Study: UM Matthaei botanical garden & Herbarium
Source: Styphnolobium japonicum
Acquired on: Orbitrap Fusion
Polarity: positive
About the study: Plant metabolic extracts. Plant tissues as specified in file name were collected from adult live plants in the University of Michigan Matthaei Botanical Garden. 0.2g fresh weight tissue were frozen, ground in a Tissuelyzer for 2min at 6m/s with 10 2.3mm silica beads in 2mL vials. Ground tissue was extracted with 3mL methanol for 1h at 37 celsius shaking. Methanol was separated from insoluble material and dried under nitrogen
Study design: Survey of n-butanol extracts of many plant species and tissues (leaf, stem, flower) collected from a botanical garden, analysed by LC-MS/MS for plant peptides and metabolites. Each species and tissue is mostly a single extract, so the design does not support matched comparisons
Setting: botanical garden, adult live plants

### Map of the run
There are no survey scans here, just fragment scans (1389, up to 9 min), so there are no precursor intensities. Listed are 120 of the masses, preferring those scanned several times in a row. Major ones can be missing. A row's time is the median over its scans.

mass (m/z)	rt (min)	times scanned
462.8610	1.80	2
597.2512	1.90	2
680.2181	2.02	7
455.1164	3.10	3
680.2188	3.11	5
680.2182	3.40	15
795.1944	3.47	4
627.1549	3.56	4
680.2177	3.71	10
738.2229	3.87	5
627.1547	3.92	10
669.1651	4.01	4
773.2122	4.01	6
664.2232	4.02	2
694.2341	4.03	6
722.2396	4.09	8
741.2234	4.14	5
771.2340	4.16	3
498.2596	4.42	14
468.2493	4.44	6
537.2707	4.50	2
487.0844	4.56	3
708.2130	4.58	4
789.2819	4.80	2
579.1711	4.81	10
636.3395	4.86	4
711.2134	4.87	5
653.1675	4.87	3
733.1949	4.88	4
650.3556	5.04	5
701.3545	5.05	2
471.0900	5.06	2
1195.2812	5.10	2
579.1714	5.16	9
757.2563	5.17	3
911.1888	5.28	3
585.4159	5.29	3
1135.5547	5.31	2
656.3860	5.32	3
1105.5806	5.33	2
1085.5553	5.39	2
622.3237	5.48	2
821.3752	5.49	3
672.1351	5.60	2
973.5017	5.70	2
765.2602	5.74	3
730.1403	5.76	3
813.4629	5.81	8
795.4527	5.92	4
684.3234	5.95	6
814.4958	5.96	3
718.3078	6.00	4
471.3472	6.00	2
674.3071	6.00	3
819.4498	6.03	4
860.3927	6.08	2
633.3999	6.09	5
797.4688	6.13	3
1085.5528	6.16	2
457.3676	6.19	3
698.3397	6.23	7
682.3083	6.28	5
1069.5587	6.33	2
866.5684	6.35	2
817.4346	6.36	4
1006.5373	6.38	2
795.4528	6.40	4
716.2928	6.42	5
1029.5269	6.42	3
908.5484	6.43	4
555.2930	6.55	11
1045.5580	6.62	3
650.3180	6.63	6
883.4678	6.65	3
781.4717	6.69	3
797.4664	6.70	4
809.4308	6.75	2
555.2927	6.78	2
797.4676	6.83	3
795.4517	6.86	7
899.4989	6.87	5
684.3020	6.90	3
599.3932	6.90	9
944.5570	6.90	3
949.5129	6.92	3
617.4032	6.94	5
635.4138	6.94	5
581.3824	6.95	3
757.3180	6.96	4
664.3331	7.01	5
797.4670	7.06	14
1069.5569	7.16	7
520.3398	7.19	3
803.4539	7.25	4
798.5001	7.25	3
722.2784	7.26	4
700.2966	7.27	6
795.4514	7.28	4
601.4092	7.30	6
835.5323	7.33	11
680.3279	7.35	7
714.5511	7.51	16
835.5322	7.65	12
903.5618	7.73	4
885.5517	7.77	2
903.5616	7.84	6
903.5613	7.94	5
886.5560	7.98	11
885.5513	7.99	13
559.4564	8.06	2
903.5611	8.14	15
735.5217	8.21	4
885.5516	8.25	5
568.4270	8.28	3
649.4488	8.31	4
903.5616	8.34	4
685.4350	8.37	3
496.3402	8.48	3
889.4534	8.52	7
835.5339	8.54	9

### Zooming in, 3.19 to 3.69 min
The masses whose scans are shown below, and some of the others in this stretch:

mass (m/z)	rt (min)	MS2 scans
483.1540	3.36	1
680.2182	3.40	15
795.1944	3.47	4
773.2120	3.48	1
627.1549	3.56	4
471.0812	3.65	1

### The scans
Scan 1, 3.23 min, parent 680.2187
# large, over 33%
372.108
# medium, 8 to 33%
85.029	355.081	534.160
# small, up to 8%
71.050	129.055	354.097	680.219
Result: C31H38NO16+; most likely C31H37NO16 as [M+H]+. No structure assigned. (p = 0.89). Class: Flavonoids.
Ranked candidates for C31H37NO16 [M+H]+: CC1OC(OC2C(Oc3c(-c4ccc(O)c(O)c4)oc4c(C5CCCN5)c(O)cc(O)c4c3=O)OC(CO)C(O)C2O)C(O)C(O)C1O (in silico) (0.15); CC1OC(OCC2OC(Oc3c(-c4ccc(O)c(O)c4)oc4c(C5CCCN5)c(O)cc(O)c4c3=O)C(O)C(O)C2O)C(O)C(O)C1O (in silico) (0.07); other (0.78)
Annotated peaks: m/z 71.050 C4H7O+; m/z 85.029 C4H5O2+; m/z 355.081 C19H15O7+; m/z 372.108 C19H18NO7+; m/z 534.160 C25H28NO12+ loss of C6H10O4; m/z 680.219 C31H38NO16+ precursor

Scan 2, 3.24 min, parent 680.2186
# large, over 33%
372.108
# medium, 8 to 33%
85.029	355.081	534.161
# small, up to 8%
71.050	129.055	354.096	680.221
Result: C31H38NO16+; most likely C31H37NO16 as [M+H]+. No structure assigned. (p = 0.89).
Ranked candidates for C31H37NO16 [M+H]+: CC1OC(OC2C(Oc3c(-c4ccc(O)c(O)c4)oc4c(C5CCCN5)c(O)cc(O)c4c3=O)OC(CO)C(O)C2O)C(O)C(O)C1O (in silico) (0.15); CC1OC(OCC2OC(Oc3c(-c4ccc(O)c(O)c4)oc4c(C5CCCN5)c(O)cc(O)c4c3=O)C(O)C(O)C2O)C(O)C(O)C1O (in silico) (0.07); other (0.78)
Annotated peaks: m/z 71.050 C4H7O+; m/z 85.029 C4H5O2+; m/z 129.055 C6H9O3+; m/z 355.081 C19H15O7+; m/z 372.108 C19H18NO7+; m/z 534.161 C25H28NO12+ loss of C6H10O4; m/z 680.221 C31H38NO16+ precursor

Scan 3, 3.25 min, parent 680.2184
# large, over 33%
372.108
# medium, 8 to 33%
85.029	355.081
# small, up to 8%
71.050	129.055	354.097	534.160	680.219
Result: C31H38NO16+; most likely C31H37NO16 as [M+H]+. No structure assigned. (p = 0.89). Class: Flavonoids.
Ranked candidates for C31H37NO16 [M+H]+: CC1OC(OC2C(Oc3c(-c4ccc(O)c(O)c4)oc4c(C5CCCN5)c(O)cc(O)c4c3=O)OC(CO)C(O)C2O)C(O)C(O)C1O (in silico) (0.15); CC1OC(OCC2OC(Oc3c(-c4ccc(O)c(O)c4)oc4c(C5CCCN5)c(O)cc(O)c4c3=O)C(O)C(O)C2O)C(O)C(O)C1O (in silico) (0.07); other (0.78)
Annotated peaks: m/z 71.050 C4H7O+; m/z 85.029 C4H5O2+; m/z 129.055 C6H9O3+; m/z 354.097 C19H16NO6+; m/z 355.081 C19H15O7+; m/z 372.108 C19H18NO7+; m/z 534.160 C25H28NO12+ loss of C6H10O4; m/z 680.219 C31H38NO16+ precursor

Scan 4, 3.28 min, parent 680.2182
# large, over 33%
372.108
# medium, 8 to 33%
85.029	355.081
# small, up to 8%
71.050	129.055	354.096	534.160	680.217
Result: C31H38NO16+; most likely C31H37NO16 as [M+H]+. No structure assigned. (p = 0.89). Class: Flavonoids.
Ranked candidates for C31H37NO16 [M+H]+: CC1OC(OC2C(Oc3c(-c4ccc(O)c(O)c4)oc4c(C5CCCN5)c(O)cc(O)c4c3=O)OC(CO)C(O)C2O)C(O)C(O)C1O (in silico) (0.15); CC1OC(OCC2OC(Oc3c(-c4ccc(O)c(O)c4)oc4c(C5CCCN5)c(O)cc(O)c4c3=O)C(O)C(O)C2O)C(O)C(O)C1O (in silico) (0.07); other (0.78)
Annotated peaks: m/z 71.050 C4H7O+; m/z 85.029 C4H5O2+; m/z 355.081 C19H15O7+; m/z 372.108 C19H18NO7+; m/z 680.217 C31H38NO16+ precursor

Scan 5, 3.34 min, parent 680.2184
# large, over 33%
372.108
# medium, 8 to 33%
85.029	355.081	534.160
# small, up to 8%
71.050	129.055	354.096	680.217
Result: C31H38NO16+; most likely C31H37NO16 as [M+H]+. No structure assigned. (p = 0.89). Class: Flavonoids.
Ranked candidates for C31H37NO16 [M+H]+: CC1OC(OC2C(Oc3c(-c4ccc(O)c(O)c4)oc4c(C5CCCN5)c(O)cc(O)c4c3=O)OC(CO)C(O)C2O)C(O)C(O)C1O (in silico) (0.15); CC1OC(OCC2OC(Oc3c(-c4ccc(O)c(O)c4)oc4c(C5CCCN5)c(O)cc(O)c4c3=O)C(O)C(O)C2O)C(O)C(O)C1O (in silico) (0.07); other (0.78)
Annotated peaks: m/z 71.050 C4H7O+; m/z 85.029 C4H5O2+; m/z 355.081 C19H15O7+; m/z 372.108 C19H18NO7+; m/z 680.217 C31H38NO16+ precursor

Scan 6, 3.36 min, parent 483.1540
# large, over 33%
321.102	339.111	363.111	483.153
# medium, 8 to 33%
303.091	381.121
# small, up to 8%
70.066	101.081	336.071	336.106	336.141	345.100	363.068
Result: Losses from the precursor: C6H10O5 to 321.102, C6H12O6 to 303.091. Small ions: 70.066 C4H8N+. Candidate ion formulas, none certain: C20H27N4O8S+, score 0.11. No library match.

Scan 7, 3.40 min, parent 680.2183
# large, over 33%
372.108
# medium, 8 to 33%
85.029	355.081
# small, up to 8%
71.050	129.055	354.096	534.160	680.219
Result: C31H38NO16+; most likely C31H37NO16 as [M+H]+. No structure assigned. (p = 0.89). Class: Flavonoids.
Ranked candidates for C31H37NO16 [M+H]+: CC1OC(OC2C(Oc3c(-c4ccc(O)c(O)c4)oc4c(C5CCCN5)c(O)cc(O)c4c3=O)OC(CO)C(O)C2O)C(O)C(O)C1O (in silico) (0.15); CC1OC(OCC2OC(Oc3c(-c4ccc(O)c(O)c4)oc4c(C5CCCN5)c(O)cc(O)c4c3=O)C(O)C(O)C2O)C(O)C(O)C1O (in silico) (0.07); other (0.78)
Annotated peaks: m/z 71.050 C4H7O+; m/z 85.029 C4H5O2+; m/z 129.055 C6H9O3+; m/z 355.081 C19H15O7+; m/z 372.108 C19H18NO7+; m/z 680.219 C31H38NO16+ precursor

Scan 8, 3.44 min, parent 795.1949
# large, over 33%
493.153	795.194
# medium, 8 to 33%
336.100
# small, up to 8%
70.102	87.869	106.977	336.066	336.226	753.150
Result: C33H40NaO21+; most likely C33H40O21 as [M+Na]+. No structure assigned. (p = 0.82). Class: Flavonoids.
Ranked candidates for C33H40O21 [M+Na]+: quercetin-3-O-glc-1-3-rham-1-6-glucoside, CC1OC(OCC2OC(Oc3c(-c4ccc(O)c(O)c4)oc4cc(O)cc(O)c4c3=O)C(O)C(O)C2O)C(O)C(OC2OC(CO)C(O)C(O)C2O)C1O (0.20); CC1OC(OCC2OC(Oc3c(-c4ccc(O)c(O)c4)oc4cc(O)cc(O)c4c3=O)C(O)C(O)C2OC2OC(CO)C(O)C(O)C2O)C(O)C(O)C1O (0.08); CC1OC(Oc2c(-c3ccc(O)c(O)c3)oc3cc(O)cc(O)c3c2=O)C(O)C(O)C1OC1OC(COC2OC(CO)C(O)C(O)C2O)C(O)C(O)C1O (0.06); Quercetin 3-(2G-rhamnosylgentiobioside), CC1OC(OC2C(Oc3c(-c4ccc(O)c(O)c4)oc4cc(O)cc(O)c4c3=O)OC(COC3OC(CO)C(O)C(O)C3O)C(O)C2O)C(O)C(O)C1O (0.03); Peruvianoside III, CC1OC(OCC2OC(Oc3c(-c4ccc(O)c(O)c4)oc4cc(O)cc(O)c4c3=O)C(OC3OC(CO)C(O)C(O)C3O)C(O)C2O)C(O)C(O)C1O (0.03); other (0.60)
Annotated peaks: m/z 336.100 C20H16O5+•; m/z 493.153 C18H30NaO14+; m/z 753.150 C30H34NaO21+ loss of C3H6; m/z 795.194 C33H40NaO21+ precursor

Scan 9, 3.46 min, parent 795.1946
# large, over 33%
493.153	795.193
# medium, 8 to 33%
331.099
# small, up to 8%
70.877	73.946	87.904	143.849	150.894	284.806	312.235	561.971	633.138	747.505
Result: C33H40NaO21+; most likely C33H40O21 as [M+Na]+. No structure assigned. This scan alone may not settle the call. (p = 0.77).
Ranked candidates for C33H40O21 [M+Na]+: quercetin-3-O-glc-1-3-rham-1-6-glucoside, CC1OC(OCC2OC(Oc3c(-c4ccc(O)c(O)c4)oc4cc(O)cc(O)c4c3=O)C(O)C(O)C2O)C(O)C(OC2OC(CO)C(O)C(O)C2O)C1O (0.14); CC1OC(OCC2OC(Oc3c(-c4ccc(O)c(O)c4)oc4cc(O)cc(O)c4c3=O)C(O)C(O)C2OC2OC(CO)C(O)C(O)C2O)C(O)C(O)C1O (0.06); CC1OC(Oc2c(-c3ccc(O)c(O)c3)oc3cc(O)cc(O)c3c2=O)C(O)C(O)C1OC1OC(COC2OC(CO)C(O)C(O)C2O)C(O)C(O)C1O (0.04); other (0.76)
Annotated peaks: m/z 331.099 C12H20NaO9+; m/z 493.153 C18H30NaO14+; m/z 795.193 C33H40NaO21+ precursor

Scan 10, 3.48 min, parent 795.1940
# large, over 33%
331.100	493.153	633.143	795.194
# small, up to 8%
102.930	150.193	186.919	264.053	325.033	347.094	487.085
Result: C33H40NaO21+; most likely C33H40O21 as [M+Na]+. No structure assigned. (p = 0.94). Class: Flavonoids.
Ranked candidates for C33H40O21 [M+Na]+: quercetin 3-rutinoside-7-galactoside, CC1OC(OCC2OC(Oc3c(-c4ccc(O)c(O)c4)oc4cc(OC5OC(CO)C(O)C(O)C5O)cc(O)c4c3=O)C(O)C(O)C2O)C(O)C(O)C1O (0.15); CC1OC(Oc2cc(O)c3c(=O)c(OC4OC(CO)C(O)C(O)C4O)c(-c4ccc(O)c(O)c4)oc3c2)C(O)C(O)C1OC1OC(CO)C(O)C(O)C1O (0.06); other (0.79)
Annotated peaks: m/z 325.033 C15H10NaO7+; m/z 331.100 C12H20NaO9+; m/z 347.094 C12H20NaO10+; m/z 487.085 C21H20NaO12+; m/z 493.153 C18H30NaO14+; m/z 633.143 C27H30NaO16+ loss of C6H10O5; m/z 795.194 C33H40NaO21+ precursor

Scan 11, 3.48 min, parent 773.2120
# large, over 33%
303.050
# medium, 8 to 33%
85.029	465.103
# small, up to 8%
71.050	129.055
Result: Elutes with scan 8, and the two masses fit one molecule, C33H40O21, as [M+Na]+ there and [M+H]+ here. The ion is then C33H41O21+.
Ranked candidates for C33H40O21 [M+H]+: CC1OC(OC2C(Oc3c(-c4ccc(O)c(O)c4)oc4cc(OC5OC(CO)C(O)C(O)C5O)cc(O)c4c3=O)OC(CO)C(O)C2O)C(O)C(O)C1O (0.08); CC1OC(OCC2OC(Oc3c(-c4ccc(O)cc4)oc4cc(O)c(OC5OC(CO)C(O)C(O)C5O)c(O)c4c3=O)C(O)C(O)C2O)C(O)C(O)C1O (0.04); CC1OC(OCC2OC(Oc3cc(O)c4c(=O)c(OC5OC(CO)C(O)C(O)C5O)c(-c5ccc(O)c(O)c5)oc4c3)C(O)C(O)C2O)C(O)C(O)C1O (0.03); other (0.85)
Annotated peaks: m/z 71.050 C4H7O+; m/z 85.029 C4H5O2+; m/z 129.055 C6H9O3+; m/z 303.050 C15H11O7+; m/z 465.103 C21H21O12+

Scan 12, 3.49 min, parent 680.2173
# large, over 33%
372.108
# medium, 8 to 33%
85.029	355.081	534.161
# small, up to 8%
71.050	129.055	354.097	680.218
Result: C31H38NO16+; most likely C31H37NO16 as [M+H]+. No structure assigned. (p = 0.89). Class: Flavonoids.
Ranked candidates for C31H37NO16 [M+H]+: CC1OC(OC2C(Oc3c(-c4ccc(O)c(O)c4)oc4c(C5CCCN5)c(O)cc(O)c4c3=O)OC(CO)C(O)C2O)C(O)C(O)C1O (in silico) (0.15); CC1OC(OCC2OC(Oc3c(-c4ccc(O)c(O)c4)oc4c(C5CCCN5)c(O)cc(O)c4c3=O)C(O)C(O)C2O)C(O)C(O)C1O (in silico) (0.07); other (0.78)
Annotated peaks: m/z 71.050 C4H7O+; m/z 85.029 C4H5O2+; m/z 129.055 C6H9O3+; m/z 354.097 C19H16NO6+; m/z 355.081 C19H15O7+; m/z 372.108 C19H18NO7+; m/z 534.161 C25H28NO12+ loss of C6H10O4; m/z 680.218 C31H38NO16+ precursor

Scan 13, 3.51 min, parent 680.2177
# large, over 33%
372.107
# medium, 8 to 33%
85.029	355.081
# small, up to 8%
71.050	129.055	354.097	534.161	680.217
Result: C31H38NO16+; most likely C31H37NO16 as [M+H]+. No structure assigned. (p = 0.89). Class: Flavonoids.
Ranked candidates for C31H37NO16 [M+H]+: CC1OC(OC2C(Oc3c(-c4ccc(O)c(O)c4)oc4c(C5CCCN5)c(O)cc(O)c4c3=O)OC(CO)C(O)C2O)C(O)C(O)C1O (in silico) (0.15); CC1OC(OCC2OC(Oc3c(-c4ccc(O)c(O)c4)oc4c(C5CCCN5)c(O)cc(O)c4c3=O)C(O)C(O)C2O)C(O)C(O)C1O (in silico) (0.07); other (0.78)
Annotated peaks: m/z 71.050 C4H7O+; m/z 85.029 C4H5O2+; m/z 355.081 C19H15O7+; m/z 372.107 C19H18NO7+; m/z 534.161 C25H28NO12+ loss of C6H10O4; m/z 680.217 C31H38NO16+ precursor

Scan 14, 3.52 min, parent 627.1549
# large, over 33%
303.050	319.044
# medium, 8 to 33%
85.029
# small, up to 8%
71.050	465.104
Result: C27H31O17+; most likely C27H30O17 as [M+H]+. No structure assigned. (p = 0.98). Class: Flavonoids.
Annotated peaks: m/z 85.029 C4H5O2+; m/z 303.050 C15H11O7+; m/z 319.044 C15H11O8+; m/z 465.104 C21H21O12+ loss of C6H10O5

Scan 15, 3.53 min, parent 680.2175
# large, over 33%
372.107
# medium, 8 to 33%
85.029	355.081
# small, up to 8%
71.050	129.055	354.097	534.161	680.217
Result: C31H38NO16+; most likely C31H37NO16 as [M+H]+. No structure assigned. (p = 0.89). Class: Flavonoids.
Ranked candidates for C31H37NO16 [M+H]+: CC1OC(OC2C(Oc3c(-c4ccc(O)c(O)c4)oc4c(C5CCCN5)c(O)cc(O)c4c3=O)OC(CO)C(O)C2O)C(O)C(O)C1O (in silico) (0.15); CC1OC(OCC2OC(Oc3c(-c4ccc(O)c(O)c4)oc4c(C5CCCN5)c(O)cc(O)c4c3=O)C(O)C(O)C2O)C(O)C(O)C1O (in silico) (0.07); other (0.78)
Annotated peaks: m/z 71.050 C4H7O+; m/z 85.029 C4H5O2+; m/z 129.055 C6H9O3+; m/z 355.081 C19H15O7+; m/z 372.107 C19H18NO7+; m/z 534.161 C25H28NO12+ loss of C6H10O4; m/z 680.217 C31H38NO16+ precursor

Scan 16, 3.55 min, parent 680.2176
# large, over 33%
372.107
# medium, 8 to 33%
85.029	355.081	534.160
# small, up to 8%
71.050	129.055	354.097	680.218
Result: C31H38NO16+; most likely C31H37NO16 as [M+H]+. No structure assigned. (p = 0.89).
Ranked candidates for C31H37NO16 [M+H]+: CC1OC(OC2C(Oc3c(-c4ccc(O)c(O)c4)oc4c(C5CCCN5)c(O)cc(O)c4c3=O)OC(CO)C(O)C2O)C(O)C(O)C1O (in silico) (0.15); CC1OC(OCC2OC(Oc3c(-c4ccc(O)c(O)c4)oc4c(C5CCCN5)c(O)cc(O)c4c3=O)C(O)C(O)C2O)C(O)C(O)C1O (in silico) (0.07); other (0.78)
Annotated peaks: m/z 71.050 C4H7O+; m/z 85.029 C4H5O2+; m/z 354.097 C19H16NO6+; m/z 355.081 C19H15O7+; m/z 372.107 C19H18NO7+; m/z 534.160 C25H28NO12+ loss of C6H10O4; m/z 680.218 C31H38NO16+ precursor

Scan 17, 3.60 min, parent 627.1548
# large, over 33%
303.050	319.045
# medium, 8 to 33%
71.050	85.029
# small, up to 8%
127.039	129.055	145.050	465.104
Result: C27H31O17+; most likely C27H30O17 as [M+H]+. No structure assigned. (p = 0.98). Class: Flavonoids.
Annotated peaks: m/z 71.050 C4H7O+; m/z 85.029 C4H5O2+; m/z 129.055 C6H9O3+; m/z 145.050 C6H9O4+; m/z 303.050 C15H11O7+; m/z 319.045 C15H11O8+

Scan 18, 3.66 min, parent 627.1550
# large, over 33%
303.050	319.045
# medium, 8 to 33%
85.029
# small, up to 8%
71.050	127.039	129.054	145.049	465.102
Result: C27H31O17+; most likely C27H30O17 as [M+H]+. No structure assigned. (p = 0.98).
Annotated peaks: m/z 71.050 C4H7O+; m/z 85.029 C4H5O2+; m/z 127.039 C6H7O3+; m/z 129.054 C6H9O3+; m/z 145.049 C6H9O4+; m/z 303.050 C15H11O7+; m/z 319.045 C15H11O8+; m/z 465.102 C21H21O12+ loss of C6H10O5

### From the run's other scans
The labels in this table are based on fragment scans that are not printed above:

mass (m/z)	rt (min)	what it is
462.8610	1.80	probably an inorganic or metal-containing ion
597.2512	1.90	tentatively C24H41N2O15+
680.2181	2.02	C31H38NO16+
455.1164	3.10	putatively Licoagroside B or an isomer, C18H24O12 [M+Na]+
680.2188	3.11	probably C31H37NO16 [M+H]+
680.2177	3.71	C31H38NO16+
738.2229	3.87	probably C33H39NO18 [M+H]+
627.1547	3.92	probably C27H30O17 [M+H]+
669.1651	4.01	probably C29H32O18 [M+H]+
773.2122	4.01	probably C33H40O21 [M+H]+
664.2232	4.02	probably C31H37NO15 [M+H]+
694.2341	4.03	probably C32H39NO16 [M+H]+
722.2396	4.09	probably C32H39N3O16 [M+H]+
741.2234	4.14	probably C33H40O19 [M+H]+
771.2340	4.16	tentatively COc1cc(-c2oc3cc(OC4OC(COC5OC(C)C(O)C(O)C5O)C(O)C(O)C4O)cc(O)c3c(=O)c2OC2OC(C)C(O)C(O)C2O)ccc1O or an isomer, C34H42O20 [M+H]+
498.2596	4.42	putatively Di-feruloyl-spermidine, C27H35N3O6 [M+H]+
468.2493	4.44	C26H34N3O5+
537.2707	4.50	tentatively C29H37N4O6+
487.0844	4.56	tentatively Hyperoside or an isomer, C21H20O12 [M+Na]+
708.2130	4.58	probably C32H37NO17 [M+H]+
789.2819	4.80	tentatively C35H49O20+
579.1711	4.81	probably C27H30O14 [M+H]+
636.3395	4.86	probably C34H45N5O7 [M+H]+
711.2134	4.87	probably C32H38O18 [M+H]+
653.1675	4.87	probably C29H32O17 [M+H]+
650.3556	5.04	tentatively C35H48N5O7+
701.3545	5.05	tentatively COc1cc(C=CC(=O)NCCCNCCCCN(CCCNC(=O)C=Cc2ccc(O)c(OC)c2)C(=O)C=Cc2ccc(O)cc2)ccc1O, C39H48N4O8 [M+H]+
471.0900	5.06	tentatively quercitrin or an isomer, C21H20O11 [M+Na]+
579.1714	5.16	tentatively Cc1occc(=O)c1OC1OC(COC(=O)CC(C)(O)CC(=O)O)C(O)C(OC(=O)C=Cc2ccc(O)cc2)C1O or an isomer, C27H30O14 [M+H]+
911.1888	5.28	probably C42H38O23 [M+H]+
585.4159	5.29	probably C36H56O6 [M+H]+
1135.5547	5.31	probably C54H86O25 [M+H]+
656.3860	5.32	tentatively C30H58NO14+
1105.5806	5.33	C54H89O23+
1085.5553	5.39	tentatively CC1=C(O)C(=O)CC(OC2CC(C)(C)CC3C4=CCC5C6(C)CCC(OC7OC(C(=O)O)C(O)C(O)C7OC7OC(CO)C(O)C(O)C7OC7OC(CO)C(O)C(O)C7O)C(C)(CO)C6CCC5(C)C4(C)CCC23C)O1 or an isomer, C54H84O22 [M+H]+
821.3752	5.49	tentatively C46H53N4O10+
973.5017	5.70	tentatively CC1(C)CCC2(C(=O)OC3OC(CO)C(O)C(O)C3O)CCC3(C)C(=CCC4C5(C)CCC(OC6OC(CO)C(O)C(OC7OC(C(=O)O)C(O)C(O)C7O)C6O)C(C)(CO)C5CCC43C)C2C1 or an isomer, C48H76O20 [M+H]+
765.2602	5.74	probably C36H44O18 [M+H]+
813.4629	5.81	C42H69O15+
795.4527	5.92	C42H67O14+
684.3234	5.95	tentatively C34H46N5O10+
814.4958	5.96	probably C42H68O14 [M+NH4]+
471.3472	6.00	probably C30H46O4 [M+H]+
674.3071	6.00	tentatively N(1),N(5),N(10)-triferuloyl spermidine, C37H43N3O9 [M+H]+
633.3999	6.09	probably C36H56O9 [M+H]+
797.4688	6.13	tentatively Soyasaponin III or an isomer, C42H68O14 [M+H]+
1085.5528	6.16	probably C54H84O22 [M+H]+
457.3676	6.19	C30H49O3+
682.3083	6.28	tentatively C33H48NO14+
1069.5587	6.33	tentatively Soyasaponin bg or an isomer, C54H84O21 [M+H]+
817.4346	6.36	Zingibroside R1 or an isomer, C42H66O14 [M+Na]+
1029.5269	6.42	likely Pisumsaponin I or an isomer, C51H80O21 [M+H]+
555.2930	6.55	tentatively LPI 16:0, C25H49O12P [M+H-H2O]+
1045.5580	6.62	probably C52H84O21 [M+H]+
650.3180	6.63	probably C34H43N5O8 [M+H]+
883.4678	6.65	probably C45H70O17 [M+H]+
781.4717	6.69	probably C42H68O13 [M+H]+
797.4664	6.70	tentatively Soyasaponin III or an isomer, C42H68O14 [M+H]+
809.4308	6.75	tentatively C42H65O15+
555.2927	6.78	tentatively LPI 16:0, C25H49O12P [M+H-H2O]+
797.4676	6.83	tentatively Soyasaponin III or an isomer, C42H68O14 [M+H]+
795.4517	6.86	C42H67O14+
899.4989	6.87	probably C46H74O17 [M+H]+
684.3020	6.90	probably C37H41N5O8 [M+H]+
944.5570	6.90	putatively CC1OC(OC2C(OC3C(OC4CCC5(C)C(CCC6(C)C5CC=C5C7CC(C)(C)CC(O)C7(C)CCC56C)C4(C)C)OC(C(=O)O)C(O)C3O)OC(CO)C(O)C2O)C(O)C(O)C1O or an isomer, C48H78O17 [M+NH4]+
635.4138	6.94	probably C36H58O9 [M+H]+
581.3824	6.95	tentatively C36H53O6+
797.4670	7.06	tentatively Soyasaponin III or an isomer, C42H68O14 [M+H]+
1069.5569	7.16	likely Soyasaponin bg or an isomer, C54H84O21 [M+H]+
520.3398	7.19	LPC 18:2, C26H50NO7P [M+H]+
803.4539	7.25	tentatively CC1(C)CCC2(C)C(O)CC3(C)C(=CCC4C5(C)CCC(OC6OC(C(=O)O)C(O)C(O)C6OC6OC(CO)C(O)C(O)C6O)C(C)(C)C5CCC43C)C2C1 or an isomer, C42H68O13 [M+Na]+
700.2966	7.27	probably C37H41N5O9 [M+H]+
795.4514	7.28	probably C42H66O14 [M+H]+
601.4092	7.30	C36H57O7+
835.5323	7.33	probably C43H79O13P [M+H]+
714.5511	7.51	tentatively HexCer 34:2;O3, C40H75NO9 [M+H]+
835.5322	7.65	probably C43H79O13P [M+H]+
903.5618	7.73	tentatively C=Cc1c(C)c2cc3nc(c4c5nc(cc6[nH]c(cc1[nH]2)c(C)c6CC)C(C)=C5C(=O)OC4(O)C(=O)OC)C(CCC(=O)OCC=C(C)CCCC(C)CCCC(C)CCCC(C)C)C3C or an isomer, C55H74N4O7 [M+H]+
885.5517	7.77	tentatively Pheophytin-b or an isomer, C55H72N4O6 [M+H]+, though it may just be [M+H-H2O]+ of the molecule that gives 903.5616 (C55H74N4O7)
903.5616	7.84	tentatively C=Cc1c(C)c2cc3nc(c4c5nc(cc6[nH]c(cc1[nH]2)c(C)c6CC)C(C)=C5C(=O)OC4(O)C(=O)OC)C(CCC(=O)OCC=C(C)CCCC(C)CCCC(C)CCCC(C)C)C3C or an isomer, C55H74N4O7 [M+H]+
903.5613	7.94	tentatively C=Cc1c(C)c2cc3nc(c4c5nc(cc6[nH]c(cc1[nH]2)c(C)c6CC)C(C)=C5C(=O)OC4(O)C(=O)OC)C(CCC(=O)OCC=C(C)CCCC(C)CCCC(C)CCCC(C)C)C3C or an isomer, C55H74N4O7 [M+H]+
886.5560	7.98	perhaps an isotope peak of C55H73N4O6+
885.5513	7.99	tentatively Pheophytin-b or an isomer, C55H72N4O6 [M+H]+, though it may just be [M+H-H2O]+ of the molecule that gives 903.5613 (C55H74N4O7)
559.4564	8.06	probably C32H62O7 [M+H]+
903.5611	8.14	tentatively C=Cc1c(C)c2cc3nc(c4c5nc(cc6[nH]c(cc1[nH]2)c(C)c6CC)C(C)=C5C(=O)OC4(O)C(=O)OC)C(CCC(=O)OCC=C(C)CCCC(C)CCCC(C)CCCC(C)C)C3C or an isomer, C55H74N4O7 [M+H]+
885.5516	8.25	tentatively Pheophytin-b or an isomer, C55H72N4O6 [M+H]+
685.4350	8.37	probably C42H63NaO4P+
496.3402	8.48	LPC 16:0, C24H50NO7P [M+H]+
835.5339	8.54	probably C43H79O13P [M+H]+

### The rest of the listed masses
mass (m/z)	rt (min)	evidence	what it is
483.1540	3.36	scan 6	unknown
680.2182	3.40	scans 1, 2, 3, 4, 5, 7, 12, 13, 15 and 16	probably C31H37NO16 [M+H]+
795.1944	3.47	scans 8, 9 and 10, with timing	probably [M+Na]+ of the molecule that gives 773.2120 (C33H40O21)
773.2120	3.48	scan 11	probably C33H40O21 [M+H]+
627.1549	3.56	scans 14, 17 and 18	probably C27H30O17 [M+H]+
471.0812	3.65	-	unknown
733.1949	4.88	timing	probably [M+Na]+ of the molecule that gives 711.2134 (C32H38O18)
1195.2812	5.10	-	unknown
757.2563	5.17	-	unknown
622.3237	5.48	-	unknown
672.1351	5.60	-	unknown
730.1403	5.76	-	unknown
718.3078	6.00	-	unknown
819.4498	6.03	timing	probably [M+Na]+ of the molecule that gives 814.4958 (C42H68O14)
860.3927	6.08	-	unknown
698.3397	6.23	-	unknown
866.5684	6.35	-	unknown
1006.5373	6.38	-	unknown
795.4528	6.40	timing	probably [M+H]+ of the molecule that gives 817.4346 (Zingibroside R1 or an isomer)
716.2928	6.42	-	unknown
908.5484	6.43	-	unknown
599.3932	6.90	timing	probably [M+H-2H2O]+ of the molecule that gives 635.4138 (C36H58O9)
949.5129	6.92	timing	probably [M+Na]+ of the molecule that gives 944.5570 (C48H78O17)
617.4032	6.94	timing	probably [M+H-H2O]+ of the molecule that gives 635.4138 (C36H58O9)
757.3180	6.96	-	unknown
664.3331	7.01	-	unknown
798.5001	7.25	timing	probably [M+NH4]+ of the molecule that gives 803.4539 (C42H68O13)
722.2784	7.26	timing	probably [M+Na]+ of the molecule that gives 700.2966 (C37H41N5O9)
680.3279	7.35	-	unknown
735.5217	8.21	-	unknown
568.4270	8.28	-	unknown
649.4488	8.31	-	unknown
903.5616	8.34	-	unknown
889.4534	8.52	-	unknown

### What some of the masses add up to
- At 3.48 min, 2 masses probably come from one molecule, C33H40O21: 773.2120 [M+H]+ and 795.1944 [M+Na]+.
- At 4.87 min, 2 masses probably come from one molecule, C32H38O18: 711.2134 [M+H]+ and 733.1949 [M+Na]+.
- At 5.96 min, 2 masses probably come from one molecule, C42H68O14: 814.4958 [M+NH4]+ and 819.4498 [M+Na]+.
- At 6.36 min, 2 masses probably come from one molecule, Zingibroside R1 or an isomer (C42H66O14): 817.4346 [M+Na]+ and 795.4528 [M+H]+.
- At 6.90 min, 2 masses probably come from one molecule, putatively CC1OC(OC2C(OC3C(OC4CCC5(C)C(CCC6(C)C5CC=C5C7CC(C)(C)CC(O)C7(C)CCC56C)C4(C)C)OC(C(=O)O)C(O)C3O)OC(CO)C(O)C2O)C(O)C(O)C1O or an isomer (C48H78O17): 944.5570 [M+NH4]+ and 949.5129 [M+Na]+.
- At 6.94 min, 3 masses probably come from one molecule, C36H58O9: 635.4138 [M+H]+, 617.4032 [M+H-H2O]+ and 599.3932 [M+H-2H2O]+.
- At 7.25 min, 2 masses probably come from one molecule, tentatively CC1(C)CCC2(C)C(O)CC3(C)C(=CCC4C5(C)CCC(OC6OC(C(=O)O)C(O)C(O)C6OC6OC(CO)C(O)C(O)C6O)C(C)(C)C5CCC43C)C2C1 or an isomer (C42H68O13): 803.4539 [M+Na]+ and 798.5001 [M+NH4]+.
- At 7.27 min, 2 masses probably come from one molecule, C37H41N5O9: 700.2966 [M+H]+ and 722.2784 [M+Na]+.